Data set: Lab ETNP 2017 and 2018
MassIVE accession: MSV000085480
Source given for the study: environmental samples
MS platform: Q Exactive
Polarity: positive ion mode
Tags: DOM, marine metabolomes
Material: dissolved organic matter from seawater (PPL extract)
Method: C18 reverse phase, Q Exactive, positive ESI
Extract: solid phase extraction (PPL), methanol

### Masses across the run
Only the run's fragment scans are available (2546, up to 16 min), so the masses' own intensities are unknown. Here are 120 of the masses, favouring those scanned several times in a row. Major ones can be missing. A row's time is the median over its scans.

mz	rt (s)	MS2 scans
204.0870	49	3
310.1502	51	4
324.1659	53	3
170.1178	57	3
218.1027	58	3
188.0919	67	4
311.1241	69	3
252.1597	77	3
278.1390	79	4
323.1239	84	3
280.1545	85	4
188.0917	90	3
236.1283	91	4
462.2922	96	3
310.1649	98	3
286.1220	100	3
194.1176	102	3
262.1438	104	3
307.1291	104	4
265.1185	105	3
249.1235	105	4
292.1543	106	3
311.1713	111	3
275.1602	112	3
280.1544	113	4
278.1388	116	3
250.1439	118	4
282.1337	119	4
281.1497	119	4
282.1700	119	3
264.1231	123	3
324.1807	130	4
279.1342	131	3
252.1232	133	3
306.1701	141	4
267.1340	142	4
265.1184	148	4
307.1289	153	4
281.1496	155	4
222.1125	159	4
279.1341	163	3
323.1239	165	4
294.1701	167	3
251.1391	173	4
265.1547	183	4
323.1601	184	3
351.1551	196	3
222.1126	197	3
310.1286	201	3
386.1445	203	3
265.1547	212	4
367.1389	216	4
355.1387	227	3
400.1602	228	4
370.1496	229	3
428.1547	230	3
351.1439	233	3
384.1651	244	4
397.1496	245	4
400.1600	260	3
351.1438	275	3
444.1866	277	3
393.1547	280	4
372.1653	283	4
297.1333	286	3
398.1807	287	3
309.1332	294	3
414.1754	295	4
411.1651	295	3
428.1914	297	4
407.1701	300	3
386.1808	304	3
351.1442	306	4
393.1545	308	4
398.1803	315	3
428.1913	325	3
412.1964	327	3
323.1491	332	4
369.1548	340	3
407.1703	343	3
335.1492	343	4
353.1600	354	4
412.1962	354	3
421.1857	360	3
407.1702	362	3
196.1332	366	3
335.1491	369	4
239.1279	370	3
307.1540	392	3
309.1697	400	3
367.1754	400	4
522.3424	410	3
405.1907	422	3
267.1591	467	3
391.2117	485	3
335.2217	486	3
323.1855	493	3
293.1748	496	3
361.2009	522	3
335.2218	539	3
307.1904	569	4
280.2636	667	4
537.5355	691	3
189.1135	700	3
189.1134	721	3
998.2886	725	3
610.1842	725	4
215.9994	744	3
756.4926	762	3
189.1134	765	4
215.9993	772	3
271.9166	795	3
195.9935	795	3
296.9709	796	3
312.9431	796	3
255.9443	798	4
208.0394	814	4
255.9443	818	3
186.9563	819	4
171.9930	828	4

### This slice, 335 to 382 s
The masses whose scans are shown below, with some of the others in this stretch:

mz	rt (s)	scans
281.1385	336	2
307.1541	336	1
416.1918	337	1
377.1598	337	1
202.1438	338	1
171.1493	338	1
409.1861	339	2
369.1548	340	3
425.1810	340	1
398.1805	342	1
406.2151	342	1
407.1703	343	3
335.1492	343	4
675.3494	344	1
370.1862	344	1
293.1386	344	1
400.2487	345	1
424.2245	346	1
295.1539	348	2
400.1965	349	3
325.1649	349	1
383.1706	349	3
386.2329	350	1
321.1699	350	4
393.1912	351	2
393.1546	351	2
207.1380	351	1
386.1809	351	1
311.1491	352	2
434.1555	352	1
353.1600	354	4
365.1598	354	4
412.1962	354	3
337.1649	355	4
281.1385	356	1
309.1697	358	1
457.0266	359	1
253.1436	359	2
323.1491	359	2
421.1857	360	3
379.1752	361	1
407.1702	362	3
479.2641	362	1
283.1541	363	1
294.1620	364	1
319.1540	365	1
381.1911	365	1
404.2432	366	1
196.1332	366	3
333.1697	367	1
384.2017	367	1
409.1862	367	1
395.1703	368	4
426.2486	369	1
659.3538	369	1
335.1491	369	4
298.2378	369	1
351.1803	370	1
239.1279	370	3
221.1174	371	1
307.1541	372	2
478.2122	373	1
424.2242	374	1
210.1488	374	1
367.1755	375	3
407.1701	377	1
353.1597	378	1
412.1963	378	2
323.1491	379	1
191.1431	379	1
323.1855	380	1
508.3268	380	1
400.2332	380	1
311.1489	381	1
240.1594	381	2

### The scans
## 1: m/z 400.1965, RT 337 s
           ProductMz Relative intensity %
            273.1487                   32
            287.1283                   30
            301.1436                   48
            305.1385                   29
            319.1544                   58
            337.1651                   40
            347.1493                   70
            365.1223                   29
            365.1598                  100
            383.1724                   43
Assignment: Ion C19H30NO8+, likely [M+NH4]+ of C19H26O8; structure open. (p = 0.95).
Annotated peaks:
  365.1598: C19H25O7+
  347.1493: C19H23O6+
  337.1651: C18H25O6+
  319.1544: C18H23O5+
  305.1385: C17H21O5+
  301.1436: C18H21O4+
  287.1283: C17H19O4+
  273.1487: C17H21O3+

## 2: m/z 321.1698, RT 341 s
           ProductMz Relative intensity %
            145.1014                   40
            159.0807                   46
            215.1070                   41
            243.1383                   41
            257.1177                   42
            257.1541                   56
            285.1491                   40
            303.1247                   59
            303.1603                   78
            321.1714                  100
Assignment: Ion C18H25O5+, likely [M+H]+ of C18H24O5; structure open. (p = 0.88).
Annotated peaks:
  321.1714: C18H25O5+ precursor
  303.1603: C18H23O4+
  285.1491: C18H21O3+
  257.1541: C17H21O2+
  257.1177: C16H17O3+
  243.1383: C16H19O2+
  215.1070: C14H15O2+
  159.0807: C11H11O+

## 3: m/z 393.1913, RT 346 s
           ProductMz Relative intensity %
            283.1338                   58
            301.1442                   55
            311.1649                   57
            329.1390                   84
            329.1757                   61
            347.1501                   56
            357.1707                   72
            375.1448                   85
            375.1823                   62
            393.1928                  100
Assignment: Ion C21H29O7+, likely [M+H]+ of C21H28O7; structure open. (p = 0.86).
Annotated peaks:
  393.1928: C21H29O7+ precursor
  357.1707: C21H25O5+
  347.1501: C19H23O6+
  329.1757: C20H25O4+
  329.1390: C19H21O5+
  311.1649: C20H23O3+
  301.1442: C18H21O4+
  283.1338: C18H19O3+

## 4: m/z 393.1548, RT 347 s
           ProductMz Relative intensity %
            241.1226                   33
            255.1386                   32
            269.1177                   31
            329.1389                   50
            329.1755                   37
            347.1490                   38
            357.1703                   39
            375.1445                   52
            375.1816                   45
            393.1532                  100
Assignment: Ion C20H25O8+, likely [M+H]+ of C20H24O8; structure open. (p = 0.88).
Annotated peaks:
  393.1532: C20H25O8+ precursor
  375.1445: C20H23O7+
  347.1490: C19H23O6+
  329.1389: C19H21O5+
  269.1177: C17H17O3+
  255.1386: C17H19O2+
  241.1226: C16H17O2+

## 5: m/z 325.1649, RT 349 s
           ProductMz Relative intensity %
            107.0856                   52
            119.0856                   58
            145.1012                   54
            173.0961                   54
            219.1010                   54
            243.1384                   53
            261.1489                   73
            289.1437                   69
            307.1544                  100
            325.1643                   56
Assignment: Ion C17H25O6+, likely [M+H]+ of C17H24O6; structure open. (p = 0.83).
Candidates for C17H24O6 [M+H]+, with the chance of each:
  CC1CCC2C3(C)C(=O)COC3OC3OC4(C)CCC1C32OO4 26%
  CC1CCC2C3(CCC(=O)O3)COC3OC4(C)CCC1C32OO4 12%
  none of these 62%
Annotated peaks:
  325.1643: C17H25O6+ precursor
  307.1544: C17H23O5+
  289.1437: C17H21O4+
  261.1489: C16H21O3+
  243.1384: C16H19O2+
  219.1010: C13H15O3+
  173.0961: C12H13O+
  119.0856: C9H11+
  107.0856: C8H11+

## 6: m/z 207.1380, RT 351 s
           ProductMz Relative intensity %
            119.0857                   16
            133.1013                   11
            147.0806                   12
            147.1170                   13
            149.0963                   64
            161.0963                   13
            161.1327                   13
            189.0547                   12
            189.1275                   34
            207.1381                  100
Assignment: Ion formula C13H19O2+; adduct and structure open. (p = 1.00).
Annotated peaks:
  207.1381: C13H19O2+ precursor
  189.1275: C13H17O+
  161.1327: C12H17+
  161.0963: C11H13O+
  149.0963: C10H13O+
  147.1170: C11H15+
  147.0806: C10H11O+
  119.0857: C9H11+

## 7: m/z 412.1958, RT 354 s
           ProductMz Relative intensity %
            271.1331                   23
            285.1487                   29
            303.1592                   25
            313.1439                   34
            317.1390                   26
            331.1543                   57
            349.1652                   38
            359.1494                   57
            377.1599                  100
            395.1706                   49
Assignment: Ion C20H30NO8+, likely [M+NH4]+ of C20H26O8; structure open. (p = 0.99).
Annotated peaks:
  395.1706: C20H27O8+
  377.1599: C20H25O7+
  359.1494: C20H23O6+
  349.1652: C19H25O6+
  331.1543: C19H23O5+
  317.1390: C18H21O5+
  313.1439: C19H21O4+
  303.1592: C18H23O4+
  285.1487: C18H21O3+
  271.1331: C17H19O3+

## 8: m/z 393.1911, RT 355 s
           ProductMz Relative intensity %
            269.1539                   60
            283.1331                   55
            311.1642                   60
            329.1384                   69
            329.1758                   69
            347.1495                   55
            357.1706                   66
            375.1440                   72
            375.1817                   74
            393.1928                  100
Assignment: Ion C21H29O7+, likely [M+H]+ of C21H28O7; structure open. (p = 0.86).
Annotated peaks:
  393.1928: C21H29O7+ precursor
  375.1817: C21H27O6+
  357.1706: C21H25O5+
  347.1495: C19H23O6+
  329.1758: C20H25O4+
  329.1384: C19H21O5+
  311.1642: C20H23O3+
  283.1331: C18H19O3+
  269.1539: C18H21O2+

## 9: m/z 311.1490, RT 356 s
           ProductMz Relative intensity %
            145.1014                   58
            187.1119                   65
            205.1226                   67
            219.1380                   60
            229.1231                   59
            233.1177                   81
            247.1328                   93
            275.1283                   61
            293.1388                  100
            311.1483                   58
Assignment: Ion C16H23O6+, likely [M+H]+ of C16H22O6; structure open. (p = 0.94).
Annotated peaks:
  311.1483: C16H23O6+ precursor
  293.1388: C16H21O5+
  275.1283: C16H19O4+
  247.1328: C15H19O3+
  233.1177: C14H17O3+
  229.1231: C15H17O2+
  219.1380: C14H19O2+
  205.1226: C13H17O2+
  187.1119: C13H15O+

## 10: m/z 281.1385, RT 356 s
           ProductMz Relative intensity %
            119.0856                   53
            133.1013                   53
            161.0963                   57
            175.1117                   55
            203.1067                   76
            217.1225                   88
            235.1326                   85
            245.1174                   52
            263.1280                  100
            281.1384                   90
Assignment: Ion C15H21O5+, likely [M+H]+ of C15H20O5; structure open. (p = 0.92).
Annotated peaks:
  281.1384: C15H21O5+ precursor
  263.1280: C15H19O4+
  245.1174: C15H17O3+
  235.1326: C14H19O3+
  217.1225: C14H17O2+
  203.1067: C13H15O2+
  175.1117: C12H15O+
  161.0963: C11H13O+
  119.0856: C9H11+

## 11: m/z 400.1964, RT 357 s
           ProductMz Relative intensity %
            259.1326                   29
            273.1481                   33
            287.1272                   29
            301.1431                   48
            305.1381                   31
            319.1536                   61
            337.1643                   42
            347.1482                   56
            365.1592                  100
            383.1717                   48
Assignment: Ion C19H30NO8+, likely [M+NH4]+ of C19H26O8; structure open. (p = 0.96).
Annotated peaks:
  383.1717: C19H27O8+
  365.1592: C19H25O7+
  347.1482: C19H23O6+
  337.1643: C18H25O6+
  319.1536: C18H23O5+
  305.1381: C17H21O5+
  301.1431: C18H21O4+
  287.1272: C17H19O4+
  273.1481: C17H21O3+
  259.1326: C16H19O3+

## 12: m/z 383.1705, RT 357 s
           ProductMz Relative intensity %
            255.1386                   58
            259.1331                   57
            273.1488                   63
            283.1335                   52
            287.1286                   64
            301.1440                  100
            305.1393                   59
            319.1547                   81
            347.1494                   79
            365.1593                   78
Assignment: This mass peaks at the same time as that of scan 1, and the two masses fit one molecule, C19H26O8, as [M+NH4]+ there and [M+H]+ here. The ion is then C19H27O8+.
Annotated peaks:
  365.1593: C19H25O7+
  347.1494: C19H23O6+
  319.1547: C18H23O5+
  305.1393: C17H21O5+
  301.1440: C18H21O4+
  287.1286: C17H19O4+
  283.1335: C18H19O3+
  273.1488: C17H21O3+
  259.1331: C16H19O3+
  255.1386: C17H19O2+

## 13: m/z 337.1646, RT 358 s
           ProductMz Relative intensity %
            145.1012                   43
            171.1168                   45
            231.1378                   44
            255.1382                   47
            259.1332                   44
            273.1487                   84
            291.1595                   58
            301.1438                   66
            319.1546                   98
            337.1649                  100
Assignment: Ion formula C18H25O6+; adduct and structure open. (p = 1.00).
Annotated peaks:
  337.1649: C18H25O6+ precursor
  319.1546: C18H23O5+
  301.1438: C18H21O4+
  291.1595: C17H23O4+
  273.1487: C17H21O3+
  259.1332: C16H19O3+
  255.1382: C17H19O2+
  231.1378: C15H19O2+
  171.1168: C13H15+

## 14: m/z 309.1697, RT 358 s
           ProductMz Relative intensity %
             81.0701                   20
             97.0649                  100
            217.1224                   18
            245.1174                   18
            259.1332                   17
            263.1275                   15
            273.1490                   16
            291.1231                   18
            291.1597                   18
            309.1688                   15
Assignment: Ion formula C17H25O5+; adduct and structure open. (p = 0.99).
Annotated peaks:
  309.1688: C17H25O5+ precursor
  291.1597: C17H23O4+
  273.1490: C17H21O3+
  263.1275: C15H19O4+
  259.1332: C16H19O3+
  245.1174: C15H17O3+
  217.1224: C14H17O2+
  97.0649: C6H9O+
  81.0701: C6H9+

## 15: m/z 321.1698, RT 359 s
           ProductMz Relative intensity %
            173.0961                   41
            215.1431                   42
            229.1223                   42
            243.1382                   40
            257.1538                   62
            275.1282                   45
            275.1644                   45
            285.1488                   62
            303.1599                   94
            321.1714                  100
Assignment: Ion C18H25O5+, likely [M+H]+ of C18H24O5; structure open. (p = 0.88).
Annotated peaks:
  321.1714: C18H25O5+ precursor
  303.1599: C18H23O4+
  285.1488: C18H21O3+
  275.1644: C17H23O3+
  275.1282: C16H19O4+
  257.1538: C17H21O2+
  243.1382: C16H19O2+
  229.1223: C15H17O2+
  215.1431: C15H19O+
  173.0961: C12H13O+

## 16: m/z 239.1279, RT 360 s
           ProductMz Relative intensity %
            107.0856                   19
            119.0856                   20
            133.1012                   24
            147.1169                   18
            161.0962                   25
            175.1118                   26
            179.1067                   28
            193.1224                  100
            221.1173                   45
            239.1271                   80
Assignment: Ion formula C13H19O4+; adduct and structure open. (p = 1.00).
Annotated peaks:
  239.1271: C13H19O4+ precursor
  221.1173: C13H17O3+
  193.1224: C12H17O2+
  179.1067: C11H15O2+
  175.1118: C12H15O+
  161.0962: C11H13O+
  147.1169: C11H15+
  119.0856: C9H11+
  107.0856: C8H11+

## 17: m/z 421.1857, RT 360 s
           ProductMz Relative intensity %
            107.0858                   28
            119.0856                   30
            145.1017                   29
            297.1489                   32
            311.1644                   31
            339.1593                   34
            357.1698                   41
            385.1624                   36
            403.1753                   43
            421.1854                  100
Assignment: Ion C22H29O8+, likely [M+H]+ of C22H28O8; structure open. (p = 0.88).
Annotated peaks:
  421.1854: C22H29O8+ precursor
  403.1753: C22H27O7+
  357.1698: C21H25O5+
  339.1593: C21H23O4+
  311.1644: C20H23O3+
  297.1489: C19H21O3+
  119.0856: C9H11+
  107.0858: C8H11+

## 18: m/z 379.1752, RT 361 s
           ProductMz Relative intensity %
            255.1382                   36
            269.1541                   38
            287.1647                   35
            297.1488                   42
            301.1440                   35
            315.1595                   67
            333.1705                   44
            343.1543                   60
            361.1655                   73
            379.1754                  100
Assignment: Ion C20H27O7+, likely [M+H]+ of C20H26O7; structure open. (p = 0.94).
Annotated peaks:
  379.1754: C20H27O7+ precursor
  361.1655: C20H25O6+
  343.1543: C20H23O5+
  333.1705: C19H25O5+
  315.1595: C19H23O4+
  301.1440: C18H21O4+
  297.1488: C19H21O3+
  287.1647: C18H23O3+
  269.1541: C18H21O2+
  255.1382: C17H19O2+

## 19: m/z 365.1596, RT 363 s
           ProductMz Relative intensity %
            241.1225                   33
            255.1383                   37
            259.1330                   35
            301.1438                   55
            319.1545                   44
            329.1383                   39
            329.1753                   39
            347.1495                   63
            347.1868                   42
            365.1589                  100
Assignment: Ion C19H25O7+, likely [M+H]+ of C19H24O7; structure open. (p = 0.89).
Annotated peaks:
  365.1589: C19H25O7+ precursor
  347.1495: C19H23O6+
  329.1383: C19H21O5+
  319.1545: C18H23O5+
  301.1438: C18H21O4+
  259.1330: C16H19O3+
  255.1383: C17H19O2+
  241.1225: C16H17O2+

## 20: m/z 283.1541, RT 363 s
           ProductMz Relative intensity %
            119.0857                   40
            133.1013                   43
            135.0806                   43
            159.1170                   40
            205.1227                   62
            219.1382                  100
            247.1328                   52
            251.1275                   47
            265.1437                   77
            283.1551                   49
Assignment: Ion formula C15H23O5+; adduct and structure open. (p = 1.00).
Annotated peaks:
  283.1551: C15H23O5+ precursor
  265.1437: C15H21O4+
  251.1275: C14H19O4+
  247.1328: C15H19O3+
  219.1382: C14H19O2+
  205.1227: C13H17O2+
  159.1170: C12H15+
  135.0806: C9H11O+
  119.0857: C9H11+

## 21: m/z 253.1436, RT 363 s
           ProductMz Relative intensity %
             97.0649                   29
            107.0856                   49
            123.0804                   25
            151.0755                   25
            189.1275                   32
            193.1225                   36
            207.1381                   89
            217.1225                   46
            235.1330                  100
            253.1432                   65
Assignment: Ion C14H21O4+, likely [M+H]+ of C14H20O4; structure open. (p = 0.98).
Annotated peaks:
  253.1432: C14H21O4+ precursor
  235.1330: C14H19O3+
  217.1225: C14H17O2+
  207.1381: C13H19O2+
  193.1225: C12H17O2+
  189.1275: C13H17O+
  151.0755: C9H11O2+
  123.0804: C8H11O+
  107.0856: C8H11+
  97.0649: C6H9O+

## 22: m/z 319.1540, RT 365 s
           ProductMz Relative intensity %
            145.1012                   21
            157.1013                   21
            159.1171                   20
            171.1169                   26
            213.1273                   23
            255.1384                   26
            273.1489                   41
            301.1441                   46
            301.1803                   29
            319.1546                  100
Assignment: Ion formula C18H23O5+; adduct and structure open. (p = 1.00).
Annotated peaks:
  319.1546: C18H23O5+ precursor
  301.1441: C18H21O4+
  273.1489: C17H21O3+
  255.1384: C17H19O2+
  213.1273: C15H17O+
  171.1169: C13H15+
  159.1171: C12H15+
  157.1013: C12H13+

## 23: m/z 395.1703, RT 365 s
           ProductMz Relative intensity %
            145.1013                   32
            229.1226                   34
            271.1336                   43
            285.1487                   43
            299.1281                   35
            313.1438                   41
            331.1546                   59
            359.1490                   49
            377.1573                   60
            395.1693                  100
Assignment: Ion C20H27O8+, likely [M+H]+ of C20H26O8; structure open. (p = 0.96).
Annotated peaks:
  395.1693: C20H27O8+ precursor
  359.1490: C20H23O6+
  331.1546: C19H23O5+
  313.1438: C19H21O4+
  299.1281: C18H19O4+
  285.1487: C18H21O3+
  271.1336: C17H19O3+
  229.1226: C15H17O2+

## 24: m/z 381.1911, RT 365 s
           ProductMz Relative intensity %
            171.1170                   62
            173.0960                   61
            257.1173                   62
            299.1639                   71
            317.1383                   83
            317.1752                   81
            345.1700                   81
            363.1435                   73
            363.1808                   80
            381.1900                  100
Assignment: Ion C20H29O7+, likely [M+H]+ of C20H28O7; structure open. (p = 0.96).
Annotated peaks:
  381.1900: C20H29O7+ precursor
  363.1808: C20H27O6+
  345.1700: C20H25O5+
  317.1752: C19H25O4+
  317.1383: C18H21O5+
  299.1639: C19H23O3+
  173.0960: C12H13O+
  171.1170: C13H15+

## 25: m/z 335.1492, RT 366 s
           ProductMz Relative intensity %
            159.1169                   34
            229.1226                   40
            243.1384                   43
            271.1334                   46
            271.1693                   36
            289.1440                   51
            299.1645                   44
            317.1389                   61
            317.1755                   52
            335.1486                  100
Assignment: Ion C18H23O6+, likely [M+H]+ of C18H22O6; structure open. (p = 0.74).
Annotated peaks:
  335.1486: C18H23O6+ precursor
  317.1389: C18H21O5+
  289.1440: C17H21O4+
  271.1334: C17H19O3+
  243.1384: C16H19O2+
  229.1226: C15H17O2+
  159.1169: C12H15+

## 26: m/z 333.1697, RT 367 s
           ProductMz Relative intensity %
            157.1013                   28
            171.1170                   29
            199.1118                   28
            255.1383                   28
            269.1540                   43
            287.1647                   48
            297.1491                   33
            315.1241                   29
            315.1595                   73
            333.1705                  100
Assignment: Ion formula C19H25O5+; adduct and structure open. (p = 1.00).
Annotated peaks:
  333.1705: C19H25O5+ precursor
  315.1595: C19H23O4+
  297.1491: C19H21O3+
  287.1647: C18H23O3+
  269.1540: C18H21O2+
  255.1383: C17H19O2+
  199.1118: C14H15O+
  171.1170: C13H15+
  157.1013: C12H13+

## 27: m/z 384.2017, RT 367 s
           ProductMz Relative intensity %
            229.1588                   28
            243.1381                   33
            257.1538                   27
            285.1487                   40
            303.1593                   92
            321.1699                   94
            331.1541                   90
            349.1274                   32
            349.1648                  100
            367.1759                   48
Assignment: Ion C19H30NO7+, likely [M+NH4]+ of C19H26O7; structure open. (p = 0.97).
Annotated peaks:
  367.1759: C19H27O7+
  349.1648: C19H25O6+
  331.1541: C19H23O5+
  321.1699: C18H25O5+
  303.1593: C18H23O4+
  285.1487: C18H21O3+
  257.1538: C17H21O2+
  243.1381: C16H19O2+
  229.1588: C16H21O+

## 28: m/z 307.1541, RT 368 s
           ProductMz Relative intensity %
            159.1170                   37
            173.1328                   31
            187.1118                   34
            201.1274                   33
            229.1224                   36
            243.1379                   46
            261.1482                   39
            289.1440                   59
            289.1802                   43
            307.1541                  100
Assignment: Ion C17H23O5+, likely [M+H]+ of C17H22O5; structure open. (p = 0.78).
Annotated peaks:
  307.1541: C17H23O5+ precursor
  289.1440: C17H21O4+
  261.1482: C16H21O3+
  243.1379: C16H19O2+
  229.1224: C15H17O2+
  201.1274: C14H17O+
  187.1118: C13H15O+
  173.1328: C13H17+
  159.1170: C12H15+

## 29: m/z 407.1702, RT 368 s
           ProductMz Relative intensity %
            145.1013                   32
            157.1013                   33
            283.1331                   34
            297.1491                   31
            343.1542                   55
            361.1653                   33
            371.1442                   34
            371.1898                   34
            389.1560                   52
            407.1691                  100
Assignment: Ion C21H27O8+, likely [M+H]+ of C21H26O8; structure open. A better scan would help confirm this. (p = 0.78).
Annotated peaks:
  407.1691: C21H27O8+ precursor
  361.1653: C20H25O6+
  343.1542: C20H23O5+
  297.1491: C19H21O3+
  283.1331: C18H19O3+
  157.1013: C12H13+

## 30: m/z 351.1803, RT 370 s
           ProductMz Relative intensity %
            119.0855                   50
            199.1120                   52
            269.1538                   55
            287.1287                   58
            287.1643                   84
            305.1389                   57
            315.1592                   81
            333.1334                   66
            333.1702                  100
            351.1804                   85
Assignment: Ion C19H27O6+, likely [M+H]+ of C19H26O6; structure open. (p = 0.88).
Annotated peaks:
  351.1804: C19H27O6+ precursor
  333.1702: C19H25O5+
  315.1592: C19H23O4+
  305.1389: C17H21O5+
  287.1643: C18H23O3+
  287.1287: C17H19O4+
  269.1538: C18H21O2+
  199.1120: C14H15O+
  119.0855: C9H11+

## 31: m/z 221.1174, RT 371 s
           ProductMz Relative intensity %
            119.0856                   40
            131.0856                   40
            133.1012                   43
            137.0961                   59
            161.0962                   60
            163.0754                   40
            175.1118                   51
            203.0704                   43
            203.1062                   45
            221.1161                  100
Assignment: Ion formula C13H17O3+; adduct and structure open. (p = 1.00).
Annotated peaks:
  221.1161: C13H17O3+ precursor
  203.1062: C13H15O2+
  175.1118: C12H15O+
  163.0754: C10H11O2+
  161.0962: C11H13O+
  137.0961: C9H13O+
  131.0856: C10H11+
  119.0856: C9H11+

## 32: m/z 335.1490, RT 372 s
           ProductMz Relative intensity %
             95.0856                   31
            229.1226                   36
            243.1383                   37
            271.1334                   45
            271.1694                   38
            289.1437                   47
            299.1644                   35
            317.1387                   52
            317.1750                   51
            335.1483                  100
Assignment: Ion C18H23O6+, likely [M+H]+ of C18H22O6; structure open. (p = 0.74).
Annotated peaks:
  335.1483: C18H23O6+ precursor
  317.1387: C18H21O5+
  289.1437: C17H21O4+
  271.1334: C17H19O3+
  243.1383: C16H19O2+
  229.1226: C15H17O2+
  95.0856: C7H11+

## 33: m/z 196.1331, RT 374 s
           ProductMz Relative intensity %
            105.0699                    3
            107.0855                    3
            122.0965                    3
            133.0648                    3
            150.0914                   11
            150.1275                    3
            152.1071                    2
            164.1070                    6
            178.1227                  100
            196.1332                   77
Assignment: Ion formula C11H18NO2+; adduct and structure open. (p = 1.00).
Annotated peaks:
  196.1332: C11H18NO2+ precursor
  178.1227: C11H16NO+
  164.1070: C10H14NO+
  150.0914: C9H12NO+

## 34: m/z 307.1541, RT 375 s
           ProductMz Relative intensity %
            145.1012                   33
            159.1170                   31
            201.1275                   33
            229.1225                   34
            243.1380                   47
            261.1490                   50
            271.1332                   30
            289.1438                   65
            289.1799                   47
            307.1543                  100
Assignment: Ion C17H23O5+, likely [M+H]+ of C17H22O5; structure open. (p = 0.79).
Annotated peaks:
  307.1543: C17H23O5+ precursor
  289.1438: C17H21O4+
  271.1332: C17H19O3+
  261.1490: C16H21O3+
  243.1380: C16H19O2+
  229.1225: C15H17O2+
  201.1275: C14H17O+
  159.1170: C12H15+

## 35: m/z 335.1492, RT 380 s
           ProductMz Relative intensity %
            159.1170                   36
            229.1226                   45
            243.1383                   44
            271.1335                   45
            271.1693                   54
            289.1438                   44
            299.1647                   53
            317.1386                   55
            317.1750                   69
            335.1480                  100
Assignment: Ion formula C18H23O6+; adduct and structure open. (p = 0.99).
Annotated peaks:
  335.1480: C18H23O6+ precursor
  317.1386: C18H21O5+
  289.1438: C17H21O4+
  271.1335: C17H19O3+
  243.1383: C16H19O2+
  229.1226: C15H17O2+
  159.1170: C12H15+

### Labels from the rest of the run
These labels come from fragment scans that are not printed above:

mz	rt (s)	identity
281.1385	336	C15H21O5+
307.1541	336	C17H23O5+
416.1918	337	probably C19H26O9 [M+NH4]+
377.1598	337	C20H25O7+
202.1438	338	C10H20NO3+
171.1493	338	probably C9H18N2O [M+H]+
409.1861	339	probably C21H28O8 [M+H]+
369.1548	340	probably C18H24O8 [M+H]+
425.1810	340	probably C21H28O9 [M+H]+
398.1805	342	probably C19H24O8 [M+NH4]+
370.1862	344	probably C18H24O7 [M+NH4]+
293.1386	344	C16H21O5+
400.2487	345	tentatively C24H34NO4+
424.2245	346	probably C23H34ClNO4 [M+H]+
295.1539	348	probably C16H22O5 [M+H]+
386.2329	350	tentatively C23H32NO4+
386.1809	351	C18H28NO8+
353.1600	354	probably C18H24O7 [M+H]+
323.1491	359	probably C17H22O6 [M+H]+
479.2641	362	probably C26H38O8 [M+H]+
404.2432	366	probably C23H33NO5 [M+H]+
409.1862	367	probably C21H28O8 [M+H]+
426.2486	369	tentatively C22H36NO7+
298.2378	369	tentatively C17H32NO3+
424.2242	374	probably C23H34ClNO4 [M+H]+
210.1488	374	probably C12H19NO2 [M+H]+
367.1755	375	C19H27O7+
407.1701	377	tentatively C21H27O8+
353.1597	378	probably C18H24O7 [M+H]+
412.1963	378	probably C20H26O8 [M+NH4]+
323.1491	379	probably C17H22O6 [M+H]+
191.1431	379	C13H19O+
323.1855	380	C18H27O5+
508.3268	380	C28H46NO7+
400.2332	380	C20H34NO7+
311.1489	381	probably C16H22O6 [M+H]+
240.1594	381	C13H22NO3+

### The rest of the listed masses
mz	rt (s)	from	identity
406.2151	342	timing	probably [M+H-H2O]+ of the molecule that gives 424.2245 (C23H34ClNO4)
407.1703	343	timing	probably [M+H-H2O]+ of the molecule that gives 425.1810 (C21H28O9)
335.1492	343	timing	probably [M+H-H2O]+ of the molecule that gives 370.1862 (C18H24O7)
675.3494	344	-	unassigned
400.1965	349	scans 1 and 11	probably C19H26O8 [M+NH4]+
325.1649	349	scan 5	probably C17H24O6 [M+H]+
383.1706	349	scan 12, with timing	probably [M+H]+ of the molecule that gives 400.1965 (C19H26O8)
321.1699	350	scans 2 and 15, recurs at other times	probably C18H24O5 [M+H]+ (perhaps background, or a peak's tail)
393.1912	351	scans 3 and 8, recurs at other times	probably C21H28O7 [M+H]+ (perhaps background, or a peak's tail)
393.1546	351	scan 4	probably C20H24O8 [M+H]+
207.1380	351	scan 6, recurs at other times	C13H19O2+ (perhaps background, or a peak's tail)
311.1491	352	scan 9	probably C16H22O6 [M+H]+
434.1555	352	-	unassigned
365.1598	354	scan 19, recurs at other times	probably C19H24O7 [M+H]+ (perhaps background, or a peak's tail)
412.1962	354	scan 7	probably C20H26O8 [M+NH4]+
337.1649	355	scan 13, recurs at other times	C18H25O6+ (perhaps background, or a peak's tail)
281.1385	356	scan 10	probably C15H20O5 [M+H]+
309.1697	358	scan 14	C17H25O5+
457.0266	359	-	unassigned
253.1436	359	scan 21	probably C14H20O4 [M+H]+
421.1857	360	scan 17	probably C22H28O8 [M+H]+
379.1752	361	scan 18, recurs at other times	probably C20H26O7 [M+H]+ (perhaps background, or a peak's tail)
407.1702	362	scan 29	probably C21H26O8 [M+H]+
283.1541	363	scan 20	C15H23O5+
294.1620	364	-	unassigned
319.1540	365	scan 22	C18H23O5+
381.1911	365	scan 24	probably C20H28O7 [M+H]+
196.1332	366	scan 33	C11H18NO2+
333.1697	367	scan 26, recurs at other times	C19H25O5+ (perhaps background, or a peak's tail)
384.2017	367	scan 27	probably C19H26O7 [M+NH4]+
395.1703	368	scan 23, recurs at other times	probably C20H26O8 [M+H]+ (perhaps background, or a peak's tail)
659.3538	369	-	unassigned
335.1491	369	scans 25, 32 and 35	probably C18H22O6 [M+H]+
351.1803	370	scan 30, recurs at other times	probably C19H26O6 [M+H]+ (perhaps background, or a peak's tail)
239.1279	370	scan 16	C13H19O4+
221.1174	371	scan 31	C13H17O3+
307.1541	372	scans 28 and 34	probably C17H22O5 [M+H]+
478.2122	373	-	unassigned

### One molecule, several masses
- At 340 s, 2 masses probably come from one molecule, C21H28O9: 425.1810 [M+H]+ and 407.1703 [M+H-H2O]+.
- At 344 s, 2 masses probably come from one molecule, C18H24O7: 370.1862 [M+NH4]+ and 335.1492 [M+H-H2O]+.
- At 346 s, 2 masses probably come from one molecule, C23H34ClNO4: 424.2245 [M+H]+ and 406.2151 [M+H-H2O]+.
- At 349 s, 2 masses probably come from one molecule, C19H26O8: 400.1965 [M+NH4]+ and 383.1706 [M+H]+.